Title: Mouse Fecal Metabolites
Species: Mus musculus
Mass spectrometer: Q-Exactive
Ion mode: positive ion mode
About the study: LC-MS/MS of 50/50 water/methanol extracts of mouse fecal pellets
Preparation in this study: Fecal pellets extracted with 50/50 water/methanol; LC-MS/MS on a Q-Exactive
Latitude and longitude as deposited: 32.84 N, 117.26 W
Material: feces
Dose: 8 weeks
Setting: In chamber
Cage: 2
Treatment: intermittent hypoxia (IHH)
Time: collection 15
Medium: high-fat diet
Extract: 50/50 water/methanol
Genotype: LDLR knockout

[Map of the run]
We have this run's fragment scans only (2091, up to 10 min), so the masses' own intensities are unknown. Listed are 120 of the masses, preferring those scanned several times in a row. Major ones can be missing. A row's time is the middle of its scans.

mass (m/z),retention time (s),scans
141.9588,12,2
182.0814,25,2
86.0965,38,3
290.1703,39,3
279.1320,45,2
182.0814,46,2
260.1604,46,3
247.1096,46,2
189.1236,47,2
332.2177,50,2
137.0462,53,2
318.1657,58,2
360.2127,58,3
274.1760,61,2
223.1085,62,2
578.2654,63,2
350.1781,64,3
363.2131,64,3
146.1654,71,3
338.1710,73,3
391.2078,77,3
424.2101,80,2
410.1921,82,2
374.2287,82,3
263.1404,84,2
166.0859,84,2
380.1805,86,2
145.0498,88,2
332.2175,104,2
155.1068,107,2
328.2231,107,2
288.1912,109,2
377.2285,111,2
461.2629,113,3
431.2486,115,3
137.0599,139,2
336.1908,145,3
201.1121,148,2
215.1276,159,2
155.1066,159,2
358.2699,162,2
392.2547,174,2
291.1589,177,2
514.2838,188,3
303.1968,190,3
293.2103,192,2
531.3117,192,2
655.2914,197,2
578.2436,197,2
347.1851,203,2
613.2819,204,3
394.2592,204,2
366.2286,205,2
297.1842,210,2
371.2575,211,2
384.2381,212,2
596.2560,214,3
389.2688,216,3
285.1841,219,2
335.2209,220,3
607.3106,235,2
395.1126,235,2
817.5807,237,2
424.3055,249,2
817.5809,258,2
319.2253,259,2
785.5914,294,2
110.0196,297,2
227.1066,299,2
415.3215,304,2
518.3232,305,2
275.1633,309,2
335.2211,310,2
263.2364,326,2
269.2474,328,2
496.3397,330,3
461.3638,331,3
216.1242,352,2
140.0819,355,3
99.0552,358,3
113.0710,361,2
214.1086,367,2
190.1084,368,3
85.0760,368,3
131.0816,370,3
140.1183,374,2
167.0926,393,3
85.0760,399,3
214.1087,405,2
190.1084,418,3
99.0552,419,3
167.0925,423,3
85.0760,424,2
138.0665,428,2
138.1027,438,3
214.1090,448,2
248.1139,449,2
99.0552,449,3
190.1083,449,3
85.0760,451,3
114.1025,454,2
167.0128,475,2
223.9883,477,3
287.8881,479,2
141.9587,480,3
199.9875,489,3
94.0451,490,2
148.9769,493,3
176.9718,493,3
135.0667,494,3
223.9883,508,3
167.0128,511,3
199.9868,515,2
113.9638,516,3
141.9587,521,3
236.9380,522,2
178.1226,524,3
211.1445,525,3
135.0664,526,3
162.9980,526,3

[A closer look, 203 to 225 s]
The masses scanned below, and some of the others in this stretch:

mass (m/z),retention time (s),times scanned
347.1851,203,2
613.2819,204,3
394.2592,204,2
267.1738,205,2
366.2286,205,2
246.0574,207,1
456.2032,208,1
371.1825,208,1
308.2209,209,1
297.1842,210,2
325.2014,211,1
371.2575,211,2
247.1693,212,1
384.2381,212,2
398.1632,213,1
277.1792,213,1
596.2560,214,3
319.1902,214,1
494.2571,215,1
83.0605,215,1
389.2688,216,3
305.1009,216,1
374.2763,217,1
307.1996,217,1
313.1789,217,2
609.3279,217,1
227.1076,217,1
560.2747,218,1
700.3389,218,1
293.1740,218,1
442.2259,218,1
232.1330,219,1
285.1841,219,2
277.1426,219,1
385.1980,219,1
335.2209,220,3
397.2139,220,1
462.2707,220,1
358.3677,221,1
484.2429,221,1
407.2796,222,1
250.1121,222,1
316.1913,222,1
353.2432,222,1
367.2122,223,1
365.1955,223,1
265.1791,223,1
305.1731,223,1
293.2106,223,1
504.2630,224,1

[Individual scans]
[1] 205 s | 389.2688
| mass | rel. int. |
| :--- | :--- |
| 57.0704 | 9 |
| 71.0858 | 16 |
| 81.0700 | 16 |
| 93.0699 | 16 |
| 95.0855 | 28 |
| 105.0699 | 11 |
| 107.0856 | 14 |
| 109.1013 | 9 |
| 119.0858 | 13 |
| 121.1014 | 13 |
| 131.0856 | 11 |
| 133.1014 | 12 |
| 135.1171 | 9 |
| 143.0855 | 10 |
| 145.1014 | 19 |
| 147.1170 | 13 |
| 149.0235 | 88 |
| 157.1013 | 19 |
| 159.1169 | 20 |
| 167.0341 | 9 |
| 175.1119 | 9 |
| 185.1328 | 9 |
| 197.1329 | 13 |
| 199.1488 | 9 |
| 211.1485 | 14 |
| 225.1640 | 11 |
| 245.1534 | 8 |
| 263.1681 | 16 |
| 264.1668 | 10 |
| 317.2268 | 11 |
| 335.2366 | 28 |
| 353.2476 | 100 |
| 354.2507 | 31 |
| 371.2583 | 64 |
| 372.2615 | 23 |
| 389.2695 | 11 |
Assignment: Composition C24H37O4+; not identified further. Estimated probability 1.00. Likely class: Steroids and steroid derivatives.
Assigned peaks:
  57.0704 = C4H9+
  71.0858 = C5H11+
  81.0700 = C6H9+
  93.0699 = C7H9+
  95.0855 = C7H11+
  105.0699 = C8H9+
  107.0856 = C8H11+
  109.1013 = C8H13+
  119.0858 = C9H11+
  121.1014 = C9H13+
  131.0856 = C10H11+
  133.1014 = C10H13+
  135.1171 = C10H15+
  143.0855 = C11H11+
  145.1014 = C11H13+
  147.1170 = C11H15+
  149.0235 = C8H5O3+
  157.1013 = C12H13+
  159.1169 = C12H15+
  167.0341 = C8H7O4+
  175.1119 = C12H15O+
  185.1328 = C14H17+
  197.1329 = C15H17+ loss of C9H20O4
  199.1488 = C15H19+ loss of C9H18O4
  211.1485 = C16H19+ loss of C8H18O4
  225.1640 = C17H21+ loss of C7H16O4
  245.1534 = C16H21O2+ loss of C8H16O2
  317.2268 = C24H29+
  335.2366 = C24H31O+ loss of 3 H2O
  353.2476 = C24H33O2+ loss of 2 H2O
  371.2583 = C24H35O3+ loss of H2O
  389.2695 = C24H37O4+ (precursor)

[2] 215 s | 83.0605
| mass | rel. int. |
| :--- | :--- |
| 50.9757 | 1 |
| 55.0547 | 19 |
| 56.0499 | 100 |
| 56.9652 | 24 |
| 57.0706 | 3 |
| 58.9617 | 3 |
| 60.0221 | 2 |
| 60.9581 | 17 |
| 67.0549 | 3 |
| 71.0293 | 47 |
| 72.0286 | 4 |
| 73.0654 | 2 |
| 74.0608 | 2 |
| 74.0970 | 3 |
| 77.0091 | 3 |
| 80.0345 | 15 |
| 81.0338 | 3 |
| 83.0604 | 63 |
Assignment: Composition C4H7N2+; not identified further. A better scan would help confirm this.

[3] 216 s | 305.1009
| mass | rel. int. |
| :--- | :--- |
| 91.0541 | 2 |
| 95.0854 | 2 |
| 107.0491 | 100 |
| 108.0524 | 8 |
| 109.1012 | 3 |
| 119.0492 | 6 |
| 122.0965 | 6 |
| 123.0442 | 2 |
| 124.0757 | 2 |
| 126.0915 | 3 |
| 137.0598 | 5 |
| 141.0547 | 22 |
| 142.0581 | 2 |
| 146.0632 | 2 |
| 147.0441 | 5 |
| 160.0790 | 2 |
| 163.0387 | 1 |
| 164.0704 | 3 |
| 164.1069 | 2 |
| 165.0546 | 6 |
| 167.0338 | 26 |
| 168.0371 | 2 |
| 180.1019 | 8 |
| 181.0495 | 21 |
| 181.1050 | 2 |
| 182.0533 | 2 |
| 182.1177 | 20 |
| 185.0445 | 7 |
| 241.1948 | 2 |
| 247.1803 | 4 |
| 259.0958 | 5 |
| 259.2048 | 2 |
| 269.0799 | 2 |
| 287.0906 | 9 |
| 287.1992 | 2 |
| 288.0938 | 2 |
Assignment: Likely formula C16H16O6 ([M+H]+, ion C16H17O6+). Estimated probability 0.99.
Chance of each structure for C16H16O6 [M+H]+:
  0.23 COc1cc(O)c(C(=O)C(O)Cc2ccc(O)cc2)c(O)c1
  0.09 COc1cc(O)cc(O)c1C(=O)C(O)Cc1ccc(O)cc1
  0.68 none of these
Assigned peaks:
  107.0491 = C7H7O+ loss of C9H10O5
  119.0492 = C8H7O+ loss of C8H10O5
  137.0598 = C8H9O2+ loss of C8H8O4
  141.0547 = C7H9O3+ loss of C9H8O3
  147.0441 = C9H7O2+ loss of C7H10O4
  165.0546 = C9H9O3+ loss of C7H8O3
  167.0338 = C8H7O4+ loss of C8H10O2
  181.0495 = C9H9O4+ loss of C7H8O2
  185.0445 = C8H9O5+ loss of C8H8O
  259.0958 = C15H15O4+ loss of CH2O2
  287.0906 = C16H15O5+ loss of H2O

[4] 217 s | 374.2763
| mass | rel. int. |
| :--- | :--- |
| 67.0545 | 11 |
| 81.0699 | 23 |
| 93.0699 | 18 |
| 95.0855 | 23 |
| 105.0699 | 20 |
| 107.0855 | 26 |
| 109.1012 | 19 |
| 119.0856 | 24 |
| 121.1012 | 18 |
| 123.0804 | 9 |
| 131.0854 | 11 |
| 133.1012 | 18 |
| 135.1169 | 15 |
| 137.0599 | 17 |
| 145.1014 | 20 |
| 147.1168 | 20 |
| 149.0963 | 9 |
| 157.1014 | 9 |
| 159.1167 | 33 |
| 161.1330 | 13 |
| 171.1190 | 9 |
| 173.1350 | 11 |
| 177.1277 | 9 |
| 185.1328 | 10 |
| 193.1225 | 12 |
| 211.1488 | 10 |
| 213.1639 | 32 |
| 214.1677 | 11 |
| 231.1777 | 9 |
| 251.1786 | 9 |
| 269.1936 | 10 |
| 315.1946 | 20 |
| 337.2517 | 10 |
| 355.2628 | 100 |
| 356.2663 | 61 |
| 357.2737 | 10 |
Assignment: Tentative composition C24H37O3+. The selected precursor is its M+1 isotope peak. Estimated probability 0.82.

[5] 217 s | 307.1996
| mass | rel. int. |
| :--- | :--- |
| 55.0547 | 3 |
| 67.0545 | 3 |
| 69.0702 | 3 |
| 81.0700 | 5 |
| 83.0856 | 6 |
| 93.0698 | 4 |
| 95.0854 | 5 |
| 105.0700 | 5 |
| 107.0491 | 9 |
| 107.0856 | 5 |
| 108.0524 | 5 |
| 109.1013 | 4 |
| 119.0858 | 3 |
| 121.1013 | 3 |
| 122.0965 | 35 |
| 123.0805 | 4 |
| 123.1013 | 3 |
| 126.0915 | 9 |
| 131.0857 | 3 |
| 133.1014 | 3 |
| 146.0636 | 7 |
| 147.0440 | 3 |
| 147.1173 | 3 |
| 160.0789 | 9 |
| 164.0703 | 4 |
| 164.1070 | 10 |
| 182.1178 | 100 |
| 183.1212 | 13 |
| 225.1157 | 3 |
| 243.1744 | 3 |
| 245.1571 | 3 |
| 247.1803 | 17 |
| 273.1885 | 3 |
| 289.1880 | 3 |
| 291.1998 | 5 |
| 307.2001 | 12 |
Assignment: Likely formula C17H26N2O3 ([M+H]+, ion C17H27N2O3+). Estimated probability 0.73.
Assigned peaks:
  81.0700 = C6H9+
  83.0856 = C6H11+
  93.0698 = C7H9+
  95.0854 = C7H11+
  105.0700 = C8H9+
  107.0491 = C7H7O+
  107.0856 = C8H11+
  122.0965 = C8H12N+ loss of C9H15NO3
  123.0805 = C8H11O+ loss of C9H16N2O2
  126.0915 = C7H12NO+ loss of C10H15NO2
  164.1070 = C10H14NO+ loss of C7H13NO2
  182.1178 = C10H16NO2+ loss of C7H11NO
  247.1803 = C15H23N2O+ loss of C2H4O2
  307.2001 = C17H27N2O3+ (precursor)

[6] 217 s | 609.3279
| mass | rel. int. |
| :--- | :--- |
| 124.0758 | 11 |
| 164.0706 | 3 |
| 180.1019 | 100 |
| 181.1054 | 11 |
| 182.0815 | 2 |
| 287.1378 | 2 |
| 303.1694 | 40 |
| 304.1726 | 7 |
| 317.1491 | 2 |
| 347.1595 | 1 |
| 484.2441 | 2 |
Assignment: Tentative composition C33H45N4O7+. Estimated probability 0.87. Likely class: Tetrapyrroles and derivatives.
Assigned peaks:
  124.0758 = C7H10NO+
  180.1019 = C10H14NO2+
  303.1694 = C17H23N2O3+

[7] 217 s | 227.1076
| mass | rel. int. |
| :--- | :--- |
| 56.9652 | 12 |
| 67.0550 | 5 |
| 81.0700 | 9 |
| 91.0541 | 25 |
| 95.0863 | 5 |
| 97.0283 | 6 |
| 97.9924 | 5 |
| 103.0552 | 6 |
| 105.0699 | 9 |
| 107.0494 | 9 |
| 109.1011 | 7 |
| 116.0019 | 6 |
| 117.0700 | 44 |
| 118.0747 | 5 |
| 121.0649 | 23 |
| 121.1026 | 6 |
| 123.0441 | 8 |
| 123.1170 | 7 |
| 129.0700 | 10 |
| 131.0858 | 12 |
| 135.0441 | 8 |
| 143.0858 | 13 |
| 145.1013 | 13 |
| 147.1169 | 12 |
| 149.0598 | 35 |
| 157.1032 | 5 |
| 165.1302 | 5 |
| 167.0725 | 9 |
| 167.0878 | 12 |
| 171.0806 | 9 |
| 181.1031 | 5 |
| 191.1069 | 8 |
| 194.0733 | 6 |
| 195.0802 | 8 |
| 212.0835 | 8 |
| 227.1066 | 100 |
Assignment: Tentatively Pinosylvin methyl ether, COc1cc(O)cc(C=Cc2ccccc2)c1 (C15H14O2, [M+H]+). Estimated probability 0.60.
Chance of each structure for C15H14O2 [M+H]+:
  0.60 Pinosylvin methyl ether, COc1cc(O)cc(C=Cc2ccccc2)c1
  0.04 C=C1C(OC)=CC(=O)C1C=Cc1ccccc1
  0.03 5-methoxy-2-[(E)-2-phenylethenyl]phenol, COc1ccc(C=Cc2ccccc2)c(O)c1
  0.33 none of these
Assigned peaks:
  67.0550 = C5H7+ loss of C10H8O2
  81.0700 = C6H9+ loss of C9H6O2
  91.0541 = C7H7+ loss of C8H8O2
  95.0863 = C7H11+ loss of C8H4O2
  97.0283 = C5H5O2+ loss of C10H10
  103.0552 = C8H7+ loss of C7H8O2
  105.0699 = C8H9+ loss of C7H6O2
  107.0494 = C7H7O+ loss of C8H8O
  117.0700 = C9H9+ loss of C6H6O2
  121.0649 = C8H9O+ loss of C7H6O
  123.0441 = C7H7O2+ loss of C8H8
  129.0700 = C10H9+ loss of C5H6O2
  131.0858 = C10H11+ loss of C5H4O2
  135.0441 = C8H7O2+ loss of C7H8
  143.0858 = C11H11+ loss of C4H4O2
  145.1013 = C11H13+ loss of C4H2O2
  149.0598 = C9H9O2+ loss of C6H6
  171.0806 = C12H11O+ loss of C3H4O
  195.0802 = C14H11O+ loss of CH4O
  227.1066 = C15H15O2+ (precursor)

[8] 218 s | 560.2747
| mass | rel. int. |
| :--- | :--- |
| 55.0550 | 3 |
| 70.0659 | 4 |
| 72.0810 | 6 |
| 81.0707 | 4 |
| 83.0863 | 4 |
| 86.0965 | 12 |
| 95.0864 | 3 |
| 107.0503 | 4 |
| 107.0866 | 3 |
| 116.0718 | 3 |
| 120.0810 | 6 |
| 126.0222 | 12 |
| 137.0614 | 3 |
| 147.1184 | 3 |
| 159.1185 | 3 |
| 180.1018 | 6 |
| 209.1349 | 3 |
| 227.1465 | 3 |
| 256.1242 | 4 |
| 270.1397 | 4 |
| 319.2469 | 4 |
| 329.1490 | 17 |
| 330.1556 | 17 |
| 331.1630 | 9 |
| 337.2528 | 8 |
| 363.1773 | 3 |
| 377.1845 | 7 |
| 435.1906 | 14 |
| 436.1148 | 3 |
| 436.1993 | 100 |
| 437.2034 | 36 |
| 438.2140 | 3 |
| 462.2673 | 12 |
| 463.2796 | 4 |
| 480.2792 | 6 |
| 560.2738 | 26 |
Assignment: Small ions: 120.0810 C8H10N+, 86.0965 C5H12N+, 72.0810 C4H10N+.

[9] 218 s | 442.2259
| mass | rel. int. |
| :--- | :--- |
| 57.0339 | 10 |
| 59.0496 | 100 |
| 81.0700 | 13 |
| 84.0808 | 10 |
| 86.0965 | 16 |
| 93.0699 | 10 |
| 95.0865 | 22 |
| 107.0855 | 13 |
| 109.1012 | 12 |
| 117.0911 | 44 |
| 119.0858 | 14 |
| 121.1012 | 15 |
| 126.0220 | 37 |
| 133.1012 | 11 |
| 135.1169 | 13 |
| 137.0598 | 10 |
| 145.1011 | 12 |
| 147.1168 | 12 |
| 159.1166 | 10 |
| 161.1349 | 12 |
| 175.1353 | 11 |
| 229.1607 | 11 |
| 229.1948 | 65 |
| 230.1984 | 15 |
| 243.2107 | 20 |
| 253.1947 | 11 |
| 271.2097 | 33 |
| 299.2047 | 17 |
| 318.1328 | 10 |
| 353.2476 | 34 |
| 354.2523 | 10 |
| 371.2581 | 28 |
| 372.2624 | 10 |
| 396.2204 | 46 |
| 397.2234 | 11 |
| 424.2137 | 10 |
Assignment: Tentative composition C22H36NO6S+. Estimated probability 0.55.
Assigned peaks:
  57.0339 = C3H5O+
  59.0496 = C3H7O+
  81.0700 = C6H9+
  84.0808 = C5H10N+
  86.0965 = C5H12N+
  93.0699 = C7H9+
  95.0865 = C7H11+
  107.0855 = C8H11+
  109.1012 = C8H13+
  117.0911 = C6H13O2+
  119.0858 = C9H11+
  121.1012 = C9H13+
  126.0220 = C2H8NO3S+
  133.1012 = C10H13+
  135.1169 = C10H15+
  137.0598 = C8H9O2+
  145.1011 = C11H13+
  147.1168 = C11H15+
  159.1166 = C12H15+
  161.1349 = C9H21S+
  229.1607 = C13H25OS+
  229.1948 = C17H25+
  243.2107 = C18H27+ loss of C4H9NO6S
  253.1947 = C19H25+
  271.2097 = C16H31OS+ loss of C6H5NO5
  299.2047 = C17H31O2S+ loss of C5H5NO4
  396.2204 = C21H34NO4S+ loss of CH2O2
  424.2137 = C22H34NO5S+ loss of H2O

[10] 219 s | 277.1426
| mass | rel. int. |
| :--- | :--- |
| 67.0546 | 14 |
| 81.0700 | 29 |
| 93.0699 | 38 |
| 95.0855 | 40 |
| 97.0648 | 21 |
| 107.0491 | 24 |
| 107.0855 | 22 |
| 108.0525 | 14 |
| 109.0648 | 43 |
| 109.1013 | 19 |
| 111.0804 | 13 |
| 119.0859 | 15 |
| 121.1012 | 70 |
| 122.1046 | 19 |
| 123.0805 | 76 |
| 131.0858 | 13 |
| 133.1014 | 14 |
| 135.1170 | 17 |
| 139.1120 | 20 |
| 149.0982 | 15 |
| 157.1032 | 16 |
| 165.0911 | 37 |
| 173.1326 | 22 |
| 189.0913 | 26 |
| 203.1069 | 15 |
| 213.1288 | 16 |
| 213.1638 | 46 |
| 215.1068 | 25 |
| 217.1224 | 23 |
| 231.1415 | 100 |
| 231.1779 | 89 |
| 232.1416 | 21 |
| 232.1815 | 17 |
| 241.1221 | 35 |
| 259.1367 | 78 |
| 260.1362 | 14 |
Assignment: Composition C16H21O4+; not identified further. Estimated probability 0.99.
Chance of each structure:
  0.17 CC1=C(C)C(=O)C(CCC2(C)CCC(=O)O2)=C(C)C1=O as [M+H]+
  0.11 Tocopheronic acid, CC1=C(C)C(=O)C(CCC(C)(O)CCC(=O)O)=C(C)C1=O as [M+H-H2O]+
  0.09 CC(=CCC1=C(C)C(=O)C(C)=C(C)C1=O)CCC(=O)O as [M+H]+
  0.63 none of these
Assigned peaks:
  67.0546 = C5H7+
  81.0700 = C6H9+ loss of C10H12O4
  93.0699 = C7H9+ loss of C9H12O4
  95.0855 = C7H11+ loss of C9H10O4
  97.0648 = C6H9O+ loss of C10H12O3
  107.0491 = C7H7O+ loss of C9H14O3
  107.0855 = C8H11+ loss of C8H10O4
  109.0648 = C7H9O+ loss of C9H12O3
  109.1013 = C8H13+ loss of C8H8O4
  111.0804 = C7H11O+ loss of C9H10O3
  119.0859 = C9H11+ loss of C7H10O4
  121.1012 = C9H13+ loss of C7H8O4
  123.0805 = C8H11O+ loss of C8H10O3
  131.0858 = C10H11+ loss of C6H10O4
  133.1014 = C10H13+ loss of C6H8O4
  135.1170 = C10H15+ loss of C6H6O4
  139.1120 = C9H15O+ loss of C7H6O3
  165.0911 = C10H13O2+ loss of C6H8O2
  173.1326 = C13H17+ loss of C3H4O4
  189.0913 = C12H13O2+ loss of C4H8O2
  203.1069 = C13H15O2+ loss of C3H6O2
  213.1288 = C15H17O+ loss of CH2O2 + H2O
  215.1068 = C14H15O2+ loss of C2H6O2
  217.1224 = C14H17O2+ loss of C2H4O2
  241.1221 = C16H17O2+ loss of 2 H2O

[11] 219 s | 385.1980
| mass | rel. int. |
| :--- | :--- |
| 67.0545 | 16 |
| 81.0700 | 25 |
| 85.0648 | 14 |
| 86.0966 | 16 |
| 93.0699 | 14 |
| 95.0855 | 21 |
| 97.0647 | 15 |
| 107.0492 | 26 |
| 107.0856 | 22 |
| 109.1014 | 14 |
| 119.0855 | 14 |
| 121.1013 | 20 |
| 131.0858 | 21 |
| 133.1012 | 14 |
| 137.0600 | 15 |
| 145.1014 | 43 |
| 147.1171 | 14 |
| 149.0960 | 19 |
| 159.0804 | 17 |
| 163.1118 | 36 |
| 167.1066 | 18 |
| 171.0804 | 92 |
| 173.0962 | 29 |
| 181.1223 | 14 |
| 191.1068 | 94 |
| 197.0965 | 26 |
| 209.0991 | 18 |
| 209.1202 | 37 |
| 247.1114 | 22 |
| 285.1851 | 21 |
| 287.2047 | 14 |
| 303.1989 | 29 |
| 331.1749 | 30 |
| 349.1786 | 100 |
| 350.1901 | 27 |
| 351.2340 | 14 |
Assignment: Losses from the precursor: 2 H2O to 349.1786. Small ions: 147.1171 C11H15+, 145.1014 C11H13+, 133.1012 C10H13+, 131.0858 C10H11+, 121.1013 C9H13+, 119.0855 C9H11+, 109.1014 C8H13+, 107.0856 C8H11+, 95.0855 C7H11+, 93.0699 C7H9+, 86.0966 C5H12N+, 81.0700 C6H9+, 67.0545 C5H7+. Often a marker: 86.0966 (leucine or isoleucine immonium); isomers are possible.

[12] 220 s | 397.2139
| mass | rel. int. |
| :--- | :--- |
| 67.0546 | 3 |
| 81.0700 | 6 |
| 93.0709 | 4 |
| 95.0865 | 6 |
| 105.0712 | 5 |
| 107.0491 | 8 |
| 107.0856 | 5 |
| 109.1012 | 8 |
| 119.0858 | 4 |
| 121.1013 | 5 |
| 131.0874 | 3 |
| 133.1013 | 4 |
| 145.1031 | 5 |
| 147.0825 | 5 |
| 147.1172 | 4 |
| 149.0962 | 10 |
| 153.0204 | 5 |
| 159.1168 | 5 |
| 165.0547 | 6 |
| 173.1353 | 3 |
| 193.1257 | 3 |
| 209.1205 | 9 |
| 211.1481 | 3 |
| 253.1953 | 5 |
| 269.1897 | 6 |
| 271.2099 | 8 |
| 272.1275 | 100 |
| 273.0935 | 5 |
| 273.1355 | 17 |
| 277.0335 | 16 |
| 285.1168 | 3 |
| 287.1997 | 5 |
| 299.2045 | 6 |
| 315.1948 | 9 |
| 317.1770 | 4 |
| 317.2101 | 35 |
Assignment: Small ions: 109.1012 C8H13+, 95.0865 C7H11+, 81.0700 C6H9+.

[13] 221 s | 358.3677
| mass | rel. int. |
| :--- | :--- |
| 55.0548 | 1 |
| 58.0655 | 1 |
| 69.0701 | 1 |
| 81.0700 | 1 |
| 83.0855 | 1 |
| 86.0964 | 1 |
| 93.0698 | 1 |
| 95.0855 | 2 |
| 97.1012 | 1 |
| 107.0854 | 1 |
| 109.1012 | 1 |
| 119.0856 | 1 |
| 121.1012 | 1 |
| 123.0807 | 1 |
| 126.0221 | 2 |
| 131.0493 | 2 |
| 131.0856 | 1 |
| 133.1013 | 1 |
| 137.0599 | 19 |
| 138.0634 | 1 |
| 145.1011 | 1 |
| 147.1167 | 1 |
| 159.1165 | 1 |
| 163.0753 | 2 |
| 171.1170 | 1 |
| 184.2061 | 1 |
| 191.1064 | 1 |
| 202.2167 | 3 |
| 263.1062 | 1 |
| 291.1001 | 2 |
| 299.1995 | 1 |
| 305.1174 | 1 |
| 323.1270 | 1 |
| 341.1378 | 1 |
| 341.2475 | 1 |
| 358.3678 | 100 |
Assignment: Tentative composition C22H48NO2+.

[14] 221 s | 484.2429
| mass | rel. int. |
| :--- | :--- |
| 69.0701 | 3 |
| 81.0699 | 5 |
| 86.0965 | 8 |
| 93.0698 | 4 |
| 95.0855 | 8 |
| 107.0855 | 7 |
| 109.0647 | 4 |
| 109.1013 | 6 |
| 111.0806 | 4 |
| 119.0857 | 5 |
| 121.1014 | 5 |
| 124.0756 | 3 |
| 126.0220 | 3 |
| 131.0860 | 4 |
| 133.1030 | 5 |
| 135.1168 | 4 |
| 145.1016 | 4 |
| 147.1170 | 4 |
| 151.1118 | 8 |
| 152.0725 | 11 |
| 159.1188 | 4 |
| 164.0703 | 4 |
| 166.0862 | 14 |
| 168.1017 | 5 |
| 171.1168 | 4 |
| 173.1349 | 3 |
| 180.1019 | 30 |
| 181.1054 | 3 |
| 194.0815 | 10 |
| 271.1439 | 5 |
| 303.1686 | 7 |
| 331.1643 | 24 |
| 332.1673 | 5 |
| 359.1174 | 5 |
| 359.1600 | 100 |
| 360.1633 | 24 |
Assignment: Likely formula C26H33N3O6 ([M+H]+, ion C26H34N3O6+). Estimated probability 0.89. Likely class: Tetrapyrroles and derivatives.
Assigned peaks:
  81.0699 = C6H9+
  86.0965 = C5H12N+
  93.0698 = C7H9+
  95.0855 = C7H11+
  107.0855 = C8H11+
  109.0647 = C7H9O+
  109.1013 = C8H13+
  111.0806 = C7H11O+
  119.0857 = C9H11+
  121.1014 = C9H13+
  131.0860 = C10H11+
  135.1168 = C10H15+
  145.1016 = C11H13+
  151.1118 = C10H15O+
  164.0703 = C9H10NO2+
  166.0862 = C9H12NO2+
  168.1017 = C9H14NO2+
  180.1019 = C10H14NO2+
  194.0815 = C10H12NO3+
  271.1439 = C16H19N2O2+
  303.1686 = C17H23N2O3+ loss of C9H11NO3
  331.1643 = C18H23N2O4+ loss of C8H11NO2
  359.1600 = C19H23N2O5+ loss of C7H11NO

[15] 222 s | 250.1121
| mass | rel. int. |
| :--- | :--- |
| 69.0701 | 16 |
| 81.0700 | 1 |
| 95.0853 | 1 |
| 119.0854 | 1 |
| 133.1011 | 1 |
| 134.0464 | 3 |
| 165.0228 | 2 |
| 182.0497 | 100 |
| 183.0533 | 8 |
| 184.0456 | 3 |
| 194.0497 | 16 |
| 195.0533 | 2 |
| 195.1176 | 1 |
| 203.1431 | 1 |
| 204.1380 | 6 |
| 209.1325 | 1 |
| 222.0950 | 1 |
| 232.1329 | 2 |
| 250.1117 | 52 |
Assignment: Tentatively N-(3-methylbut-2-enyl)-2-methylsulfanyl-7H-purin-6-amine, CSc1nc(NCC=C(C)C)c2[nH]cnc2n1 (C11H15N5S, [M+H]+). Estimated probability 0.68. Likely class: Imidazopyrimidines.
Chance of each structure for C11H15N5S [M+H]+:
  0.68 N-(3-methylbut-2-enyl)-2-methylsulfanyl-7H-purin-6-amine, CSc1nc(NCC=C(C)C)c2[nH]cnc2n1
  0.32 none of these
Assigned peaks:
  69.0701 = C5H9+ loss of C6H7N5S
  182.0497 = C6H8N5S+ loss of C5H8
  194.0497 = C7H8N5S+ loss of C4H8
  250.1117 = C11H16N5S+ (precursor)

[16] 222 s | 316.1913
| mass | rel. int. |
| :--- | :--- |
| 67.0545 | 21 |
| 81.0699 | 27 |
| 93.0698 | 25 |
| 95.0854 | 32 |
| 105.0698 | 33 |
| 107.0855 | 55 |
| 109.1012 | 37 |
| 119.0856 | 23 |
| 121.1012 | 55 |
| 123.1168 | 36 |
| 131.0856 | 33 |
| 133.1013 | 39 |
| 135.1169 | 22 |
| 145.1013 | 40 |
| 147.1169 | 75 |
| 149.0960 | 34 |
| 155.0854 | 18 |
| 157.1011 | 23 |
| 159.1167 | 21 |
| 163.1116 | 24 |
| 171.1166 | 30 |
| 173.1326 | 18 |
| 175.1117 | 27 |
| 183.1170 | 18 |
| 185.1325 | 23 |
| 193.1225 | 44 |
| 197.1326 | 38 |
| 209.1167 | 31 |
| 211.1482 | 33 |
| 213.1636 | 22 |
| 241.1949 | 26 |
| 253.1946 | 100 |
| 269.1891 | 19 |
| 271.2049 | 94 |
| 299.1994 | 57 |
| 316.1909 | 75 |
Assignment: Tentative composition C19H26NO3+. Estimated probability 0.59.
Assigned peaks:
  67.0545 = C5H7+
  81.0699 = C6H9+
  93.0698 = C7H9+
  95.0854 = C7H11+
  105.0698 = C8H9+
  107.0855 = C8H11+
  109.1012 = C8H13+
  119.0856 = C9H11+ loss of C10H15NO3
  121.1012 = C9H13+ loss of C10H13NO3
  123.1168 = C9H15+ loss of C10H11NO3
  131.0856 = C10H11+ loss of C9H15NO3
  133.1013 = C10H13+ loss of C9H13NO3
  135.1169 = C10H15+ loss of C9H11NO3
  145.1013 = C11H13+ loss of C8H13NO3
  147.1169 = C11H15+ loss of C8H11NO3
  149.0960 = C10H13O+ loss of C9H13NO2
  155.0854 = C12H11+ loss of C7H15NO3
  157.1011 = C12H13+ loss of C7H13NO3
  159.1167 = C12H15+ loss of C7H11NO3
  163.1116 = C11H15O+ loss of C8H11NO2
  171.1166 = C13H15+ loss of C6H11NO3
  173.1326 = C13H17+ loss of C6H9NO3
  175.1117 = C12H15O+ loss of C7H11NO2
  183.1170 = C14H15+ loss of C5H11NO3
  185.1325 = C14H17+ loss of C5H9NO3
  193.1225 = C12H17O2+ loss of C7H9NO
  197.1326 = C15H17+ loss of C4H9NO3
  209.1167 = C12H17O3+ loss of C7H9N
  211.1482 = C16H19+ loss of C3H7NO3
  213.1636 = C16H21+ loss of C3H5NO3
  241.1949 = C18H25+ loss of CHNO3
  316.1909 = C19H26NO3+ (precursor)

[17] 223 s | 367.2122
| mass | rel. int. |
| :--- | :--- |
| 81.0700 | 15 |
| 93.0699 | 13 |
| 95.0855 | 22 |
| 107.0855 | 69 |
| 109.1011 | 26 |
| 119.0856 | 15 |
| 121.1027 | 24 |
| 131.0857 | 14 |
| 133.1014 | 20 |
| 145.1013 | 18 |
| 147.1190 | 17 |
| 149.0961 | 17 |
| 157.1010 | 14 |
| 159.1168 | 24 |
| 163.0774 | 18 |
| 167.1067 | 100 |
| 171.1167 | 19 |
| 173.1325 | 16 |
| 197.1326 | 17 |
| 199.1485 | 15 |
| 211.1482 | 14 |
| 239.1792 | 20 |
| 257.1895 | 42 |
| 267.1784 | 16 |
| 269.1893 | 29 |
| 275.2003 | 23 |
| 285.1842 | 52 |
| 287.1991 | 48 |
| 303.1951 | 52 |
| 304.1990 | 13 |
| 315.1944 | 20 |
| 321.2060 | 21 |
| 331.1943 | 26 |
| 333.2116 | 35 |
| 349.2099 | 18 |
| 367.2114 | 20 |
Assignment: Likely formula C20H30O6 ([M+H]+, ion C20H31O6+). Estimated probability 0.78.
Assigned peaks:
  81.0700 = C6H9+
  93.0699 = C7H9+
  95.0855 = C7H11+
  107.0855 = C8H11+
  109.1011 = C8H13+
  119.0856 = C9H11+
  131.0857 = C10H11+
  133.1014 = C10H13+
  145.1013 = C11H13+
  149.0961 = C10H13O+
  157.1010 = C12H13+
  159.1168 = C12H15+
  167.1067 = C10H15O2+
  171.1167 = C13H15+ loss of C7H16O6
  173.1325 = C13H17+ loss of C7H14O6
  197.1326 = C15H17+
  199.1485 = C15H19+ loss of C5H12O6
  239.1792 = C18H23+
  257.1895 = C18H25O+ loss of C2H6O5
  267.1784 = C12H27O6+ loss of C8H4
  269.1893 = C19H25O+
  275.2003 = C18H27O2+ loss of C2H4O4
  285.1842 = C19H25O2+
  287.1991 = C19H27O2+ loss of CH4O4
  303.1951 = C19H27O3+ loss of CH2O2 + H2O
  321.2060 = C19H29O4+ loss of CH2O2
  367.2114 = C20H31O6+ (precursor)

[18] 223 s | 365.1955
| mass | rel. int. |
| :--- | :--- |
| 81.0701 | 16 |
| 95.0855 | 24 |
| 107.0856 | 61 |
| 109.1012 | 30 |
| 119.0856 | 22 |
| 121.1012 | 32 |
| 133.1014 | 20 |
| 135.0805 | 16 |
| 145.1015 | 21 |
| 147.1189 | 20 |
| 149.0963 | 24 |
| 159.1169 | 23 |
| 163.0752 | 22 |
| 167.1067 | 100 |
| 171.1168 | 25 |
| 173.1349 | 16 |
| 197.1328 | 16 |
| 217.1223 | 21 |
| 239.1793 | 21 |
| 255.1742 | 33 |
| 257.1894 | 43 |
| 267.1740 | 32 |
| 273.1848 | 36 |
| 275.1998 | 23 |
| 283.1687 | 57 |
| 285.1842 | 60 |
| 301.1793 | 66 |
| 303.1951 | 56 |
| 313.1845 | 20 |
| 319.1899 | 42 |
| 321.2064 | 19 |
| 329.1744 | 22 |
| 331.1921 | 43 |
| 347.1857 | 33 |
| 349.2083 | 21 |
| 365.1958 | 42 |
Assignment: Composition C20H29O6+; not identified further. Estimated probability 1.00.
Assigned peaks:
  81.0701 = C6H9+
  95.0855 = C7H11+
  107.0856 = C8H11+
  109.1012 = C8H13+
  119.0856 = C9H11+
  121.1012 = C9H13+
  133.1014 = C10H13+
  135.0805 = C9H11O+
  145.1015 = C11H13+
  149.0963 = C10H13O+
  159.1169 = C12H15+
  163.0752 = C10H11O2+
  167.1067 = C10H15O2+ loss of C10H14O4
  171.1168 = C13H15+ loss of C7H14O6
  197.1328 = C15H17+ loss of C5H12O6
  217.1223 = C14H17O2+ loss of C6H12O4
  239.1793 = C18H23+ loss of C2H6O6
  255.1742 = C18H23O+ loss of C2H6O5
  257.1894 = C18H25O+ loss of C2H4O5
  267.1740 = C19H23O+
  273.1848 = C18H25O2+ loss of C2H4O4
  275.1998 = C18H27O2+ loss of C2H2O4
  283.1687 = C19H23O2+
  285.1842 = C19H25O2+ loss of CH4O4
  301.1793 = C19H25O3+ loss of CH2O2 + H2O
  303.1951 = C19H27O3+ loss of CH2O3
  319.1899 = C19H27O4+ loss of CH2O2
  321.2064 = C19H29O4+ loss of CO2
  329.1744 = C20H25O4+ loss of 2 H2O
  347.1857 = C20H27O5+ loss of H2O
  365.1958 = C20H29O6+ (precursor)

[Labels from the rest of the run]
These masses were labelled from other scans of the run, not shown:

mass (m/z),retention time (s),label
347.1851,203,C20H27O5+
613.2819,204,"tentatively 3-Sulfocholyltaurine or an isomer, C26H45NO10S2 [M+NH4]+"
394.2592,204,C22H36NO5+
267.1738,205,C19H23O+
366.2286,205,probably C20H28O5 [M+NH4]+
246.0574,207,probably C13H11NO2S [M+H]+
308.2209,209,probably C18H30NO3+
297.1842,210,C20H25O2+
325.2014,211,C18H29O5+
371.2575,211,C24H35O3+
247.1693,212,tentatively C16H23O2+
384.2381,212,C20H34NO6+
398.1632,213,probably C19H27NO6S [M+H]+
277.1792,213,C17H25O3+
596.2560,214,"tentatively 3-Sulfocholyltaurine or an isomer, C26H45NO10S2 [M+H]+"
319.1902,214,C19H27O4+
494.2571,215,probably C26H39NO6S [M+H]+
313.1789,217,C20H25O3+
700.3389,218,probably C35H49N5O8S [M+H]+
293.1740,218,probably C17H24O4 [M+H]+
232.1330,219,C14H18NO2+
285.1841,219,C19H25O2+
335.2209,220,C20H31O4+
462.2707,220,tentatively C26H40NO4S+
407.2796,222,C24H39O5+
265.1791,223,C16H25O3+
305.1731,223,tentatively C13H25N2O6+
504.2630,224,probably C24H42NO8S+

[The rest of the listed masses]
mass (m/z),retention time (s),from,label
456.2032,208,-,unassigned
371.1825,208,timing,probably [M+Na]+ of the molecule that gives 366.2286 (C20H28O5)
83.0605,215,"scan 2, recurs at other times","probably C4H7N2+ (perhaps background, or a peak's tail)"
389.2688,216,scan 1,C24H37O4+
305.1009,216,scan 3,probably C16H16O6 [M+H]+
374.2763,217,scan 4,perhaps an isotope peak of C24H37O3+
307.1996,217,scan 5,probably C17H26N2O3 [M+H]+
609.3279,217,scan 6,tentatively C33H45N4O7+
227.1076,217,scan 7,"tentatively Pinosylvin methyl ether, C15H14O2 [M+H]+"
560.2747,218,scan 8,unassigned
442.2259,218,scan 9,tentatively C22H36NO6S+
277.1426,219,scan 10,C16H21O4+
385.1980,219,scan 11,unassigned
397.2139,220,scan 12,unassigned
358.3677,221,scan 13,tentatively C22H48NO2+
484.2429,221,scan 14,probably C26H33N3O6 [M+H]+
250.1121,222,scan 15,"tentatively N-(3-methylbut-2-enyl)-2-methylsulfanyl-7H-purin-6-amine, C11H15N5S [M+H]+"
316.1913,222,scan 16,tentatively C19H26NO3+
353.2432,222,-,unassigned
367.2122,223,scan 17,probably C20H30O6 [M+H]+
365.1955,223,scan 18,C20H29O6+
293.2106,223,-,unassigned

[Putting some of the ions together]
- At 205 s, 2 masses probably come from one molecule, C20H28O5: 366.2286 [M+NH4]+ and 371.1825 [M+Na]+.